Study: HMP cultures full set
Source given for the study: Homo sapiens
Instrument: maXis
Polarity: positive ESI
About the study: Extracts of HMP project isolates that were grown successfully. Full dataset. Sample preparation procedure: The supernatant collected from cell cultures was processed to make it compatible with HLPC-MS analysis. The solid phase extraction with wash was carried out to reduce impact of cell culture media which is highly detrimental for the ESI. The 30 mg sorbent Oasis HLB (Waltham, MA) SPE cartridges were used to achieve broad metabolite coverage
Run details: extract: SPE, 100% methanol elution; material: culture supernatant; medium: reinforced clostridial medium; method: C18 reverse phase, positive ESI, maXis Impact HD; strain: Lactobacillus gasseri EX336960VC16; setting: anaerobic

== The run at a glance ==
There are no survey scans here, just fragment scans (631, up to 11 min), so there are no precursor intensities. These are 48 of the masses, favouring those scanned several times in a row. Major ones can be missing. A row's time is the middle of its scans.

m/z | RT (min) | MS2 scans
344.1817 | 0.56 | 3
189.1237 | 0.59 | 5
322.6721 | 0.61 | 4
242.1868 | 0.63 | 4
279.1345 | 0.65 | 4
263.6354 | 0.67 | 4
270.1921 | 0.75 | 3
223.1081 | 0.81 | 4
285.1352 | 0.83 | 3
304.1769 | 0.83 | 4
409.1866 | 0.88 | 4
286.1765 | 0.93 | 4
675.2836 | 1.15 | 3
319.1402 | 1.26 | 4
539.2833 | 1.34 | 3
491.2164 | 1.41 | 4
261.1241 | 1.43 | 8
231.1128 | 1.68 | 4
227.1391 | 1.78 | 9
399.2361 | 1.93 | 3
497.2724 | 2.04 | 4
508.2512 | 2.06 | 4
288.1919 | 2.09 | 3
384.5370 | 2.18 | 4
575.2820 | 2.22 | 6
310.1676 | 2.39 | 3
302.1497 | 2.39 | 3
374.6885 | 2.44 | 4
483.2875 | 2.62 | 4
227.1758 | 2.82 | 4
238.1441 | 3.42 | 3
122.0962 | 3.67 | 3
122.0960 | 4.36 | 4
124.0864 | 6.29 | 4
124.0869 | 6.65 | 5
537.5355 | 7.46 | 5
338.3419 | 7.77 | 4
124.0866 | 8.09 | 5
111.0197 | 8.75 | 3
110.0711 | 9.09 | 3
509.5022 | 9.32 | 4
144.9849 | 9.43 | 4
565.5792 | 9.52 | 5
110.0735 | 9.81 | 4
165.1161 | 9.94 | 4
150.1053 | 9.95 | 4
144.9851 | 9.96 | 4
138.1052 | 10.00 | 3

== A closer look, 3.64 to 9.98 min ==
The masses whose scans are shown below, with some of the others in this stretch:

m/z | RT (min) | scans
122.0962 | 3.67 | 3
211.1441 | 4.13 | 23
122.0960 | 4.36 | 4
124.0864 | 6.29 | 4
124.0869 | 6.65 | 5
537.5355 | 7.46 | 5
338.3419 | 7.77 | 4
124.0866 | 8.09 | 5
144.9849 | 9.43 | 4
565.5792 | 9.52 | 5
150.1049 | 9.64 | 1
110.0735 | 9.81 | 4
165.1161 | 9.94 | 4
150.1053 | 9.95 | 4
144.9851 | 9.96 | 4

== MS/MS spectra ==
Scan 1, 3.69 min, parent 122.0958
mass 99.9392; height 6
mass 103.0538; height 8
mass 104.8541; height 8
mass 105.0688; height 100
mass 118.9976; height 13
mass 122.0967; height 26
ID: Composition C8H12N+; not identified further. A better scan would help confirm this.
Assigned peaks: 105.0688: C8H9+ (loss of NH3); 122.0967: C8H12N+ (precursor)

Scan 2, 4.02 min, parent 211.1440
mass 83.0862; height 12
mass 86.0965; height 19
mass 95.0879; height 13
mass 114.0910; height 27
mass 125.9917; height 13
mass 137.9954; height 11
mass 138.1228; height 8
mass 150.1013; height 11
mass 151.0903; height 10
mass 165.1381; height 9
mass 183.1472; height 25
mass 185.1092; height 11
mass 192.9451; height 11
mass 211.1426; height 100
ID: [M+H]+ of C11H18N2O2; a weak lead is Cyclo(proline-leucine), CC(C)CC1NC(=O)C2CCCN2C1=O or something close to it.

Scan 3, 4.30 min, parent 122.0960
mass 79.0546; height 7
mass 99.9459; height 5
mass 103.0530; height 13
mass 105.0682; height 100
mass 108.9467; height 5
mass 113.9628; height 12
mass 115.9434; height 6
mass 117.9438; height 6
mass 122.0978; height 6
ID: Composition C8H12N+; not identified further. A better scan would help confirm this.

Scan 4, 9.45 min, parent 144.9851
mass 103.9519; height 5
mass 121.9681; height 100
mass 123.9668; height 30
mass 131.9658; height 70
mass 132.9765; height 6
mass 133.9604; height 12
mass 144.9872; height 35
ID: Reads as inorganic or metal-containing ion.

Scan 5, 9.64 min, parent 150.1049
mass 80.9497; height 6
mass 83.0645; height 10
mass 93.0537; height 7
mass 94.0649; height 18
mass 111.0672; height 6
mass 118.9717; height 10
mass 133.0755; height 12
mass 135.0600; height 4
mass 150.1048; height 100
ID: No confident match or formula.

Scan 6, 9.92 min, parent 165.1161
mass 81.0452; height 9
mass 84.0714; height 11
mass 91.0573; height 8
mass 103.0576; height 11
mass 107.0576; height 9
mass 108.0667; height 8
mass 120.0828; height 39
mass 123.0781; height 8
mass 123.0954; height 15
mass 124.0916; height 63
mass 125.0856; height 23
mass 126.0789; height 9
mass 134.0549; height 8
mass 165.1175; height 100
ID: Unassigned.

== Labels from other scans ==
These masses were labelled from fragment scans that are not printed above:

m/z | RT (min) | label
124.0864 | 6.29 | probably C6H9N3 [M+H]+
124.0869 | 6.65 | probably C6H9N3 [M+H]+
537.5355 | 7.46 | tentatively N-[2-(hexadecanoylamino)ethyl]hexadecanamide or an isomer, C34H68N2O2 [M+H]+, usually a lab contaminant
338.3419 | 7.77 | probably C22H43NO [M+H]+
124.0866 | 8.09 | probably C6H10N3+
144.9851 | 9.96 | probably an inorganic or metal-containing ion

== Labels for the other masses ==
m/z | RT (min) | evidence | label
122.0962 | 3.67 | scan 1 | probably C8H12N+
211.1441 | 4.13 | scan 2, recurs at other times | tentatively Cyclo(proline-leucine) or an isomer, C11H18N2O2 [M+H]+ (perhaps background, or a peak's tail)
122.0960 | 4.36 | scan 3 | probably C8H12N+
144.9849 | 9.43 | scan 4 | probably an inorganic or metal-containing ion
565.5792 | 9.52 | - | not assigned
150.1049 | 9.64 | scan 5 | not assigned
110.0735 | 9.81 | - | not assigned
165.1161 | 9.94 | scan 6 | not assigned
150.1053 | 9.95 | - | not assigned